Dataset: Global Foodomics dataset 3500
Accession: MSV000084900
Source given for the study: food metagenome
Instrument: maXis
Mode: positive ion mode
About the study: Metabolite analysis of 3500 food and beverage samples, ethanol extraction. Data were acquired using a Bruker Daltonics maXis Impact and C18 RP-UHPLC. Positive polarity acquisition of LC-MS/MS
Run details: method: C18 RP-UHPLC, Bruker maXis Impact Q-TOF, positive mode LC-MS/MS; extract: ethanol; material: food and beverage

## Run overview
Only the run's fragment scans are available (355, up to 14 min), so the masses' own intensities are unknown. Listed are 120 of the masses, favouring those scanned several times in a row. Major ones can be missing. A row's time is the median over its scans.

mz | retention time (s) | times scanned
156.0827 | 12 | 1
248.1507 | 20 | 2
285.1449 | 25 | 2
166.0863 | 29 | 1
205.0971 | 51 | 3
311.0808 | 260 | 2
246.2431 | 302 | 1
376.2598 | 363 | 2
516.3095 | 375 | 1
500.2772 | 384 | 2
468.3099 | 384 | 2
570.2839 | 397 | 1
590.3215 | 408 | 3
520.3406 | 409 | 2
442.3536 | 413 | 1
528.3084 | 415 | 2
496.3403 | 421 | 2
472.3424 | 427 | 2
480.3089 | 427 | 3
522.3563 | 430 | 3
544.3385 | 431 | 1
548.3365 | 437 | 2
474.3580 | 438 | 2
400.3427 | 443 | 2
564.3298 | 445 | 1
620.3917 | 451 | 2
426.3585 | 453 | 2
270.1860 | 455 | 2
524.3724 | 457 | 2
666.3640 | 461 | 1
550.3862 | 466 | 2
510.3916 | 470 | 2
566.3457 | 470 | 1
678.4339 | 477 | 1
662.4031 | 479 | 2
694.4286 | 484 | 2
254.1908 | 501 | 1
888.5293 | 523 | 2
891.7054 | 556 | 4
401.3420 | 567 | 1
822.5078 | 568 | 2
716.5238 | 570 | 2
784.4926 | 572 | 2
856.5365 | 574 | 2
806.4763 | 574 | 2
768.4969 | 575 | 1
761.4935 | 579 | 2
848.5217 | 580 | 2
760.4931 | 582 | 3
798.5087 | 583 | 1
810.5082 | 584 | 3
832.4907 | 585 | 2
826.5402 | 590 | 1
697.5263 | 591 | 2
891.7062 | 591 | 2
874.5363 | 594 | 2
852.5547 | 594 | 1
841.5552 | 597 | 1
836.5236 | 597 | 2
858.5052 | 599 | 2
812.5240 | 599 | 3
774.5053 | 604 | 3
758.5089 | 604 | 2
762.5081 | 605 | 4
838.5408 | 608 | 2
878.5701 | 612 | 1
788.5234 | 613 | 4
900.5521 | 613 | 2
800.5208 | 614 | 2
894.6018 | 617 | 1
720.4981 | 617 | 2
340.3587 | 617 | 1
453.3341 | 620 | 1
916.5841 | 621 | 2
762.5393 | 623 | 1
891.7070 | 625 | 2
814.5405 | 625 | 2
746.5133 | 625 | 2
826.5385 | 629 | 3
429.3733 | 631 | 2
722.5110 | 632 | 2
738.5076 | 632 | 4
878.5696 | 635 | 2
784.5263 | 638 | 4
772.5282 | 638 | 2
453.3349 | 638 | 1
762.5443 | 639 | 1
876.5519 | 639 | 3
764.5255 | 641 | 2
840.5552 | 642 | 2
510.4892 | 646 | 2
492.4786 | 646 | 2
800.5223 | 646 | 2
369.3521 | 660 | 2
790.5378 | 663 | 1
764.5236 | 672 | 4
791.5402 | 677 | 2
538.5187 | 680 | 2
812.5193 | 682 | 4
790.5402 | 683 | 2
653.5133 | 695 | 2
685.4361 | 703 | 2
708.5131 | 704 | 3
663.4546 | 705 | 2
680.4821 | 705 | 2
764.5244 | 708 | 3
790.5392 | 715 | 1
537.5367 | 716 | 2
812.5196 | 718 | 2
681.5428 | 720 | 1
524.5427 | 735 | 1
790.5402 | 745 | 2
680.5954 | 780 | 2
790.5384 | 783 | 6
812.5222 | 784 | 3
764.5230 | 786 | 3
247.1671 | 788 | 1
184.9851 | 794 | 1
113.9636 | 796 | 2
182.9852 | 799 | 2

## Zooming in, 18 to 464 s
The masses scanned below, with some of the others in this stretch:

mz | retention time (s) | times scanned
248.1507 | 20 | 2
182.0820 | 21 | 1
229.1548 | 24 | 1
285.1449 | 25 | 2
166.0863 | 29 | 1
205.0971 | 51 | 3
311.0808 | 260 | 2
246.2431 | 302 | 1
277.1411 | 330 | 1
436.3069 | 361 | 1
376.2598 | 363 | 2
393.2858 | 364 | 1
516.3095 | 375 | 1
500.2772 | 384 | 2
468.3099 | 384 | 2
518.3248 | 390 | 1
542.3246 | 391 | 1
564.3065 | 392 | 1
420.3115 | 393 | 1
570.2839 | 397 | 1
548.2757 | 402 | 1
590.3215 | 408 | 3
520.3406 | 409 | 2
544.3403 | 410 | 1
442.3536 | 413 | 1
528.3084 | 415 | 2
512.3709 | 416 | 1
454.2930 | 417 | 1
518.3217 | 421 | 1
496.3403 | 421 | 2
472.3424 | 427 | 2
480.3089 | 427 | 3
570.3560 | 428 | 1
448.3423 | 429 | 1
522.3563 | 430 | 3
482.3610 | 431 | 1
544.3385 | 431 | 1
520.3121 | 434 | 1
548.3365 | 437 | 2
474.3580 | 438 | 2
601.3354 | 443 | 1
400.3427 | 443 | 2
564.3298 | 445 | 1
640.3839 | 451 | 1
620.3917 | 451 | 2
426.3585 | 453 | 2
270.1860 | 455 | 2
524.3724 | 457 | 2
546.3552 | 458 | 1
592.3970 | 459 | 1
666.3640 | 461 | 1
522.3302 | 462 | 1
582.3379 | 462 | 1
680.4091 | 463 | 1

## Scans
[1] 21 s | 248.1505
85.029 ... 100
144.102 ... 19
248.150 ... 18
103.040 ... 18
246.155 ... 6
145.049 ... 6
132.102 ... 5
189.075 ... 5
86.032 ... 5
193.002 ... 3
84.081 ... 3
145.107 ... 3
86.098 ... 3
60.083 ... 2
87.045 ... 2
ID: C11H21NO5, seen as [M+H]+: CAR 4:0;O. Compound class: acylcarnitine.
Annotated peaks: 248.150 C11H22NO5+ (precursor) | 144.102 C7H14NO2+ | 85.029 C4H5O2+

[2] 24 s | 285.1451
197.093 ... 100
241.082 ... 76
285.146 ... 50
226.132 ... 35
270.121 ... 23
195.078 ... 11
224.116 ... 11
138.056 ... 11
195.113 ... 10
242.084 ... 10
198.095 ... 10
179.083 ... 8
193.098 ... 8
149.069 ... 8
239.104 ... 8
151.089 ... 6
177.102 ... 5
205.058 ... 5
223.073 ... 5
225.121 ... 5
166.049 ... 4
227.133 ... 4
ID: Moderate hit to Palythene, CC=CNC1=C(OC)C(=NCC(=O)O)CC(O)(CO)C1; C13H20N2O5 as [M+H]+. The formula is firmer than the structure. Ambiguous: CCC=NC1=C(OC)C(=NCC(=O)O)CC(O)(CO)C1 fits too. Class: Carboxylic acids and derivatives.
Annotated peaks: 285.146 C13H21N2O5+ (precursor) | 270.121 C12H18N2O5+• | 241.082 C10H13N2O5+ | 239.104 C11H15N2O4+ | 226.132 C11H18N2O3+• | 224.116 C11H16N2O3+• | 197.093 C9H13N2O3+ | 195.113 C10H15N2O2+

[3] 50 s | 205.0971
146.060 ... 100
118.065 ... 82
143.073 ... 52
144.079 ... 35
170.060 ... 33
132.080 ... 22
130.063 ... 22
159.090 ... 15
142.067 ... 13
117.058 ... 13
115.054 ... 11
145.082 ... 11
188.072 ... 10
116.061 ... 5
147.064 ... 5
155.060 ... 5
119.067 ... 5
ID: [M+H]+ of Tryptophan (C11H12N2O2); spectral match. NC(Cc1c[nH]c2ccccc12)C(=O)O. Belongs to Indoles and derivatives.
Annotated peaks: 170.060 C11H8NO+ | 146.060 C9H8NO+ | 143.073 C10H9N+• | 132.080 C9H10N+ (piece *Cc1c[nH]c2ccccc12) | 118.065 C8H8N+ (piece *c1c[nH]c2ccccc12) | 115.054 C9H7+

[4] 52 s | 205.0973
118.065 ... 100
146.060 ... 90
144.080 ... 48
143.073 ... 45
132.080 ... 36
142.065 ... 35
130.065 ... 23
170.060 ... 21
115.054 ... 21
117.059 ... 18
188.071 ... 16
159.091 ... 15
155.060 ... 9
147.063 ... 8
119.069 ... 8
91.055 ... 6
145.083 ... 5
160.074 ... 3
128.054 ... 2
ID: [M+H]+ of Tryptophan (C11H12N2O2); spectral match. c1cccc2[nH]cc(CC(N)C(=O)O)c12. Belongs to Indoles and derivatives.
Annotated peaks: 188.071 C11H10NO2+ | 170.060 C11H8NO+ | 159.091 C10H11N2+ tryptophan immonium | 146.060 C9H8NO+ | 143.073 C10H9N+• | 142.065 C10H8N+ | 132.080 C9H10N+ (piece *Cc1c[nH]c2ccccc12) | 130.065 C9H8N+ indolylmethyl (quinolinium) | 118.065 C8H8N+ (piece *c1c[nH]c2ccccc12) | 115.054 C9H7+ | 91.055 C7H7+

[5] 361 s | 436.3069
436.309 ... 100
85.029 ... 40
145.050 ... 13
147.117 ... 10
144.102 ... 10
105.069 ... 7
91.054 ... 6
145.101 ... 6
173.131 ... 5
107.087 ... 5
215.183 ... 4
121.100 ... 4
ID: CAR 18:4;O, C25H41NO5, [M+H]+; acylcarnitine by its class-specific fragments.
Annotated peaks: 436.309 C25H42NO5+ (precursor) | 147.117 C11H15+ | 145.101 C11H13+ | 145.050 C6H9O4+ | 144.102 C7H14NO2+ | 105.069 C8H9+ | 91.054 C7H7+ | 85.029 C4H5O2+

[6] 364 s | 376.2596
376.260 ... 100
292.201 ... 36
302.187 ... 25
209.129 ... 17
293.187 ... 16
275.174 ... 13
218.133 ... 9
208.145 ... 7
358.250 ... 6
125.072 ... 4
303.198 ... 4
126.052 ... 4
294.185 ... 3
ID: The ion is C21H34N3O3+. Estimated probability 0.94. Class: Benzene and substituted derivatives.
Annotated peaks: 376.260 C21H34N3O3+ (precursor) | 358.250 C21H32N3O2+ | 302.187 C17H24N3O2+ | 294.185 C20H24NO+ | 293.187 C16H25N2O3+ | 292.201 C16H26N3O2+ | 275.174 C16H23N2O2+ | 209.129 C11H17N2O2+ | 208.145 C11H18N3O+

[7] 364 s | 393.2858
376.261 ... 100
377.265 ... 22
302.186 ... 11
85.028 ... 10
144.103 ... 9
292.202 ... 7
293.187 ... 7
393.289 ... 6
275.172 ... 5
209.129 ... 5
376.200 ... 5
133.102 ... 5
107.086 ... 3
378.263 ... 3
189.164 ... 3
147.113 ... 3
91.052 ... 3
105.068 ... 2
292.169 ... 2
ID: [M+NH4]+ of C21H33N3O3; best candidate, uncertain: CC(C)(C)C(=O)Nc1cc(NC(=O)C(C)(C)C)cc(NC(=O)C(C)(C)C)c1. Estimated probability 0.65. Class: Benzene and substituted derivatives.
Structure candidates for C21H33N3O3 [M+NH4]+, most likely first: CC(C)(C)C(=O)Nc1cc(NC(=O)C(C)(C)C)cc(NC(=O)C(C)(C)C)c1, p=65% | N-[3,5-bis(2-methylbutanoylamino)phenyl]-2-methylbutanamide, CCC(C)C(=O)Nc1cc(NC(=O)C(C)CC)cc(NC(=O)C(C)CC)c1, p=5% | something else, p=30%
Annotated peaks: 393.289 C21H37N4O3+ (precursor) | 376.261 C21H34N3O3+ | 302.186 C19H26O3+• | 293.187 C16H25N2O3+ | 292.202 C16H26N3O2+ | 209.129 C11H17N2O2+ | 133.102 C10H13+ | 85.028 C4H5O2+

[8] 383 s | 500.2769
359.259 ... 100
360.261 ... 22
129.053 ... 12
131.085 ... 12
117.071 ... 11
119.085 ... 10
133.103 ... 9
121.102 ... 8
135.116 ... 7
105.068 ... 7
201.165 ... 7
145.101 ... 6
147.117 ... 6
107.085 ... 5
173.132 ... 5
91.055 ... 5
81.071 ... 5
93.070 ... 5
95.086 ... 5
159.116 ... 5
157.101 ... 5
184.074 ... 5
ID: Level 3: LPE 20:5 | C25H42NO7P | [M+H]+.
Annotated peaks: 359.259 C23H35O3+ | 173.132 C13H17+ | 157.101 C12H13+ | 147.117 C11H15+ | 145.101 C11H13+ | 135.116 C10H15+ | 131.085 C10H11+ | 121.102 C9H13+ | 119.085 C9H11+ | 95.086 C7H11+ | 93.070 C7H9+ | 91.055 C7H7+

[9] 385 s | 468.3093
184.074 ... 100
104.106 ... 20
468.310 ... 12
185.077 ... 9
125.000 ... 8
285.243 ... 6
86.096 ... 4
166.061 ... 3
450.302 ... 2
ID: Level 3: LPC 14:0 | C22H46NO7P | [M+H]+.
Annotated peaks: 468.310 C22H47NO7P+ (precursor) | 285.243 C17H33O3+ | 125.000 C2H6O4P+ | 104.106 C5H14NO+

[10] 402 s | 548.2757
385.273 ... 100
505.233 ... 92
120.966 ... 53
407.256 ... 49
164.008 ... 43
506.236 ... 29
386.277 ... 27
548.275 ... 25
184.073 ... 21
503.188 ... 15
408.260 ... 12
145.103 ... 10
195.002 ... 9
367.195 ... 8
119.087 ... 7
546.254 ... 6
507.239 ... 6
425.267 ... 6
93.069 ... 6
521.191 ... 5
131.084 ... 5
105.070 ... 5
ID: The ion is C27H44NNaO7P+. Estimated probability 0.96. Class: Glycerophospholipids.
Annotated peaks: 548.275 C27H44NNaO7P+ (precursor) | 505.233 C25H39NaO7P+ | 164.008 C2H8NNaO4P+ | 105.070 C8H9+ | 93.069 C7H9+

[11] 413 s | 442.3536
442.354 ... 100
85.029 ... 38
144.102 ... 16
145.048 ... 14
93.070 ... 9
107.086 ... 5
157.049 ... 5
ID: Level 3: CAR 18:1;O | C25H47NO5 | [M+H]+.
Annotated peaks: 442.354 C25H48NO5+ (precursor) | 157.049 C7H9O4+ | 144.102 C7H14NO2+ | 107.086 C8H11+ | 93.070 C7H9+ | 85.029 C4H5O2+

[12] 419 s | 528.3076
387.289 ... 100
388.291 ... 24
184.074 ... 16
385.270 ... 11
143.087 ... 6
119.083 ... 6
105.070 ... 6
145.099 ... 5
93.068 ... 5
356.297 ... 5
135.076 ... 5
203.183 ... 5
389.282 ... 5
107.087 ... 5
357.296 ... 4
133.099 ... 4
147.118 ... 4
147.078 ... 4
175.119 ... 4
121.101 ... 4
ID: The ion is C27H47NO7P+. Estimated probability 0.97. Class: Glycerophospholipids.
Annotated peaks: 389.282 C21H42O4P+ | 387.289 C25H39O3+ | 385.270 C18H42O6P+ | 147.118 C11H15+ | 105.070 C8H9+

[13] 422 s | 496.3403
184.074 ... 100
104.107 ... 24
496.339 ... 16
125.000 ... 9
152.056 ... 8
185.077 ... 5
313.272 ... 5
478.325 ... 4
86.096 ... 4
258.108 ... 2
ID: LPC 16:0, C24H50NO7P, [M+H]+; lysophosphatidylcholine by its class-specific fragments.
Annotated peaks: 496.339 C24H51NO7P+ (precursor) | 125.000 C2H6O4P+ | 104.107 C5H14NO+ | 86.096 C5H12N+

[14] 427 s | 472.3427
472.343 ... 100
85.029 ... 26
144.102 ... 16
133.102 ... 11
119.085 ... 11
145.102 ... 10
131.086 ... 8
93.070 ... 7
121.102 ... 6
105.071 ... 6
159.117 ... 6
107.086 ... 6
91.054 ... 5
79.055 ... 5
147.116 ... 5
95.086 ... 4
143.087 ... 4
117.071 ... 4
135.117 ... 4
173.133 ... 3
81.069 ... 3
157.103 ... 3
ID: The ion is C29H46NO4+. Estimated probability 1.00.
Annotated peaks: 472.343 C29H46NO4+ (precursor) | 173.133 C13H17+ | 159.117 C12H15+ | 145.102 C11H13+ | 144.102 C7H14NO2+ | 143.087 C11H11+ | 135.117 C10H15+ | 133.102 C10H13+ | 131.086 C10H11+ | 121.102 C9H13+ | 119.085 C9H11+ | 117.071 C9H9+ | 107.086 C8H11+ | 105.071 C8H9+ | 95.086 C7H11+ | 93.070 C7H9+ | 91.054 C7H7+ | 85.029 C4H5O2+ | 81.069 C6H9+ | 79.055 C6H7+

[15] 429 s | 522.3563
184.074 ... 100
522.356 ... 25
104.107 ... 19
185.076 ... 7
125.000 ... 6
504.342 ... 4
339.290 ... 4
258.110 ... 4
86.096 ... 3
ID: lysophosphatidylcholine; LPC 18:1; C26H52NO7P; [M+H]+. The chain is known only by its carbons and double bonds.
Annotated peaks: 522.356 C26H53NO7P+ (precursor) | 504.342 C26H51NO6P+ | 339.290 C21H39O3+ | 125.000 C2H6O4P+ | 104.107 C5H14NO+

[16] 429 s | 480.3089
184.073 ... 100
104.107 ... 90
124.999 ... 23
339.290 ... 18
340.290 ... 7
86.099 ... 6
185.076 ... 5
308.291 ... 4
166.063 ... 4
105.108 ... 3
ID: The ion is C23H47NO7P+. Estimated probability 1.00. Class: Glycerophospholipids.
Annotated peaks: 339.290 C21H39O3+ | 166.063 C5H13NO3P+ | 124.999 C2H6O4P+ | 104.107 C5H14NO+

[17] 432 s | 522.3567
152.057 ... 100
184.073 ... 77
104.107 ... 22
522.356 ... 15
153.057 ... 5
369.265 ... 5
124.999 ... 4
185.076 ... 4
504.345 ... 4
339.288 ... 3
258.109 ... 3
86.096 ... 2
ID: lysophosphatidylcholine; LPC 18:1; C26H52NO7P; [M+H]+.
Annotated peaks: 522.356 C26H53NO7P+ (precursor) | 124.999 C2H6O4P+ | 104.107 C5H14NO+

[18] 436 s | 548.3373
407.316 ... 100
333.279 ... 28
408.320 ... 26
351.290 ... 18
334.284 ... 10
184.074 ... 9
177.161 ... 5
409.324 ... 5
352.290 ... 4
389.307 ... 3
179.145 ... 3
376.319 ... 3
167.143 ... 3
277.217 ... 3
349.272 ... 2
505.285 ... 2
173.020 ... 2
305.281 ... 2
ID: The ion is C27H51NO8P+. Estimated probability 0.99. Class: Glycerophospholipids.
Annotated peaks: 407.316 C25H43O4+ | 351.290 C22H39O3+ | 333.279 C22H37O2+

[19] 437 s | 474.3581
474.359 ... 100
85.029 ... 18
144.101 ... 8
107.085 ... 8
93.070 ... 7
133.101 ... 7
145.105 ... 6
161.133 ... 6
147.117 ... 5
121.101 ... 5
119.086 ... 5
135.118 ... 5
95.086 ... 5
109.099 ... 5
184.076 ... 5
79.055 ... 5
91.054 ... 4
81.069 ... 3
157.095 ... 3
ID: The ion is C29H48NO4+. Estimated probability 0.96.
Annotated peaks: 474.359 C29H48NO4+ (precursor) | 161.133 C12H17+ | 147.117 C11H15+ | 135.118 C10H15+ | 133.101 C10H13+ | 121.101 C9H13+ | 119.086 C9H11+ | 107.085 C8H11+ | 95.086 C7H11+ | 93.070 C7H9+ | 91.054 C7H7+ | 85.029 C4H5O2+

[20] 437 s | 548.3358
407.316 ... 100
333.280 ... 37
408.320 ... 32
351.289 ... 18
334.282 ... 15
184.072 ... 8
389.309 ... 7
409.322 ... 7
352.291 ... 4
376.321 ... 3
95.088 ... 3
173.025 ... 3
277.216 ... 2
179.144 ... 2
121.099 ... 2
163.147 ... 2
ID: The ion is C27H51NO8P+. Estimated probability 0.99. Class: Glycerophospholipids.
Annotated peaks: 407.316 C25H43O4+ | 351.289 C22H39O3+ | 333.280 C22H37O2+

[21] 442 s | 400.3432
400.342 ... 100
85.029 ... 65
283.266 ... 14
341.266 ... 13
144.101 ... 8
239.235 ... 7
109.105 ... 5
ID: Level 3: CAR 16:0 | C23H45NO4 | [M+H]+. The spectrum gives chain length, not branching or attachment site.
Annotated peaks: 400.342 C23H46NO4+ (precursor) | 85.029 C4H5O2+

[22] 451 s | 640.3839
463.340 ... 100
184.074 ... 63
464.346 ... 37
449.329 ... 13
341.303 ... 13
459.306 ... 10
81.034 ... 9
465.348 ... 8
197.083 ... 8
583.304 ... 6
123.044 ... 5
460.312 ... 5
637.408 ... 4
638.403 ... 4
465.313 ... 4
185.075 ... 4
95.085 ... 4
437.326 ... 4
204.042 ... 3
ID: Fragments with one fitting formula: 123.044 C7H7O2+, 81.034 C5H5O+. No formula scored well. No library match.

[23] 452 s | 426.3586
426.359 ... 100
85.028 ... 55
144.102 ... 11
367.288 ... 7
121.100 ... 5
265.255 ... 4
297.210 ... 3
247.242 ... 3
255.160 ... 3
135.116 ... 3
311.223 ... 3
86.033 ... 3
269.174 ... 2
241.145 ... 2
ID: Lipid CAR 18:1 (C25H47NO4, [M+H]+), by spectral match. Class: acylcarnitine.
Annotated peaks: 426.359 C25H48NO4+ (precursor) | 311.223 C18H31O4+ | 269.174 C15H25O4+ | 255.160 C14H23O4+ | 247.242 C18H31+ | 144.102 C7H14NO2+ | 85.028 C4H5O2+

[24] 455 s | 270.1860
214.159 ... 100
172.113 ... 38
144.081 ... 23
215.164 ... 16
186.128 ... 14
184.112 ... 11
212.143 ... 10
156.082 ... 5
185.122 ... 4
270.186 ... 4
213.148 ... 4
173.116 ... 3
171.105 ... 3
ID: Ion C18H24NO+, likely [M+H]+ of C18H23NO; structure open. Estimated probability 0.90.
Annotated peaks: 270.186 C18H24NO+ (precursor) | 214.159 C15H20N+ | 212.143 C15H18N+ | 186.128 C13H16N+ | 184.112 C13H14N+ | 172.113 C12H14N+ | 144.081 C10H10N+

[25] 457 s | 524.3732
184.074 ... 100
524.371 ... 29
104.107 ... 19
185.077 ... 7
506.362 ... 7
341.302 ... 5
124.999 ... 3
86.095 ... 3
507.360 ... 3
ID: lysophosphatidylcholine; LPC 18:0; C26H54NO7P; [M+H]+.
Annotated peaks: 524.371 C26H55NO7P+ (precursor) | 506.362 C26H53NO6P+ | 104.107 C5H14NO+

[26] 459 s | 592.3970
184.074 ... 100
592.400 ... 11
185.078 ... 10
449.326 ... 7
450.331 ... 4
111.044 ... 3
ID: Ion C30H59NO8P+, likely [M+H]+ of C30H58NO8P; structure open. Estimated probability 0.81. Class: Glycerophospholipids.
Annotated peaks: 592.400 C30H59NO8P+ (precursor) | 449.326 C27H45O5+

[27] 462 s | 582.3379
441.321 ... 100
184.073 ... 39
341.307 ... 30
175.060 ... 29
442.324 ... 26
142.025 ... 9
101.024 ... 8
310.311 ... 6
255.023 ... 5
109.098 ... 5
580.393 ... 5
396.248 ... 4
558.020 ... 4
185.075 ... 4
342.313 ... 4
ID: The ion is C27H53NO10P+. Estimated probability 0.97. Class: Glycerophospholipids.
Annotated peaks: 441.321 C25H45O6+ | 341.307 C21H41O3+ | 310.311 C20H40NO+ | 175.060 C7H11O5+ | 101.024 C4H5O3+

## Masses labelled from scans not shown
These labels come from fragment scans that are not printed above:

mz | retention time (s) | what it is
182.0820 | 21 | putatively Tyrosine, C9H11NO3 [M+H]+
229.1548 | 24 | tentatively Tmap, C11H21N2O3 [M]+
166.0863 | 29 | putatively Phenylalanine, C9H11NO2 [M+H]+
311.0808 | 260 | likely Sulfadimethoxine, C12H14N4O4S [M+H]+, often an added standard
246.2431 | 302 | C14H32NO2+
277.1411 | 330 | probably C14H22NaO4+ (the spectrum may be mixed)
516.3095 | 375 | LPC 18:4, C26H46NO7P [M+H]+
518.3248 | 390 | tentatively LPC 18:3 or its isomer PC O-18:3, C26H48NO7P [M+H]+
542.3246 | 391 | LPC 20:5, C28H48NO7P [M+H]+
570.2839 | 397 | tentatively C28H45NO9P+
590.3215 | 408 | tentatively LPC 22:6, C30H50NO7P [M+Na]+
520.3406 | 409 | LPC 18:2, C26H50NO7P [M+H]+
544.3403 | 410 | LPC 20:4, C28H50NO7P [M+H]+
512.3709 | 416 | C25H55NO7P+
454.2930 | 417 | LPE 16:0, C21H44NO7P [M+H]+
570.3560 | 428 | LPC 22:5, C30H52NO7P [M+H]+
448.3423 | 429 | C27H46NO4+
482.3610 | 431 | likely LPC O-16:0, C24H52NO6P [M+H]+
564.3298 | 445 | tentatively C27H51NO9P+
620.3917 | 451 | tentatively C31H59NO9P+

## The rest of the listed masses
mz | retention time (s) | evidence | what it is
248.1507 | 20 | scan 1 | putatively CAR 4:0;O, C11H21NO5 [M+H]+
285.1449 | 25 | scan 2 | tentatively Palythene or an isomer, C13H20N2O5 [M+H]+
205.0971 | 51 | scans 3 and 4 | putatively Tryptophan, C11H12N2O2 [M+H]+
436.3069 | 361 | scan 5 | CAR 18:4;O, C25H41NO5 [M+H]+
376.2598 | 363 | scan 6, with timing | probably [M+H]+ of the molecule that gives 393.2858 (C21H33N3O3), usually a lab contaminant
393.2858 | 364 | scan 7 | tentatively CC(C)(C)C(=O)Nc1cc(NC(=O)C(C)(C)C)cc(NC(=O)C(C)(C)C)c1, C21H33N3O3 [M+NH4]+, usually a lab contaminant
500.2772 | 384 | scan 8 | LPE 20:5, C25H42NO7P [M+H]+
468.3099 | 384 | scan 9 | LPC 14:0, C22H46NO7P [M+H]+
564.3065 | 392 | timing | probably [M+Na]+ of the molecule that gives 542.3246 (LPC 20:5)
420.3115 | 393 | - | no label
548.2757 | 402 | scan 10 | C27H44NNaO7P+
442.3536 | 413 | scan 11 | CAR 18:1;O, C25H47NO5 [M+H]+
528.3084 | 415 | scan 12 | C27H47NO7P+
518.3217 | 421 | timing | probably [M+Na]+ of the molecule that gives 496.3403 (LPC 16:0)
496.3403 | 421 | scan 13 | LPC 16:0, C24H50NO7P [M+H]+
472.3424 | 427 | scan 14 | C29H46NO4+
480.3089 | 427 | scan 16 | C23H47NO7P+
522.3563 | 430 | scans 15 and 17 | LPC 18:1, C26H52NO7P [M+H]+
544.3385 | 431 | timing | probably [M+Na]+ of the molecule that gives 522.3563 (LPC 18:1)
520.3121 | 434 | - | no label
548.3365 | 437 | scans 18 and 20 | C27H51NO8P+
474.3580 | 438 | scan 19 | C29H48NO4+
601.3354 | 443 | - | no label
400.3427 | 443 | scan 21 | CAR 16:0, C23H45NO4 [M+H]+
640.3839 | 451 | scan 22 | no label
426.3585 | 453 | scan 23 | putatively CAR 18:1, C25H47NO4 [M+H]+
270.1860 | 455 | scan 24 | probably C18H23NO [M+H]+
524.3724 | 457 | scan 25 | LPC 18:0, C26H54NO7P [M+H]+
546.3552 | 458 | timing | probably [M+Na]+ of the molecule that gives 524.3724 (LPC 18:0)
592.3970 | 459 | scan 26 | probably C30H58NO8P [M+H]+
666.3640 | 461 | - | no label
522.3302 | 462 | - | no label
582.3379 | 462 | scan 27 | C27H53NO10P+
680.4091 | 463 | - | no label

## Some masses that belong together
- At 364 s, 2 masses probably come from one molecule, tentatively CC(C)(C)C(=O)Nc1cc(NC(=O)C(C)(C)C)cc(NC(=O)C(C)(C)C)c1 (C21H33N3O3), usually a lab contaminant: 393.2858 [M+NH4]+ and 376.2598 [M+H]+.
- At 391 s, 2 masses probably come from one molecule, LPC 20:5 (C28H48NO7P): 542.3246 [M+H]+ and 564.3065 [M+Na]+.
- At 421 s, 2 masses probably come from one molecule, LPC 16:0 (C24H50NO7P): 496.3403 [M+H]+ and 518.3217 [M+Na]+.
- At 430 s, 2 masses probably come from one molecule, LPC 18:1 (C26H52NO7P): 522.3563 [M+H]+ and 544.3385 [M+Na]+.
- At 457 s, 2 masses probably come from one molecule, LPC 18:0 (C26H54NO7P): 524.3724 [M+H]+ and 546.3552 [M+Na]+.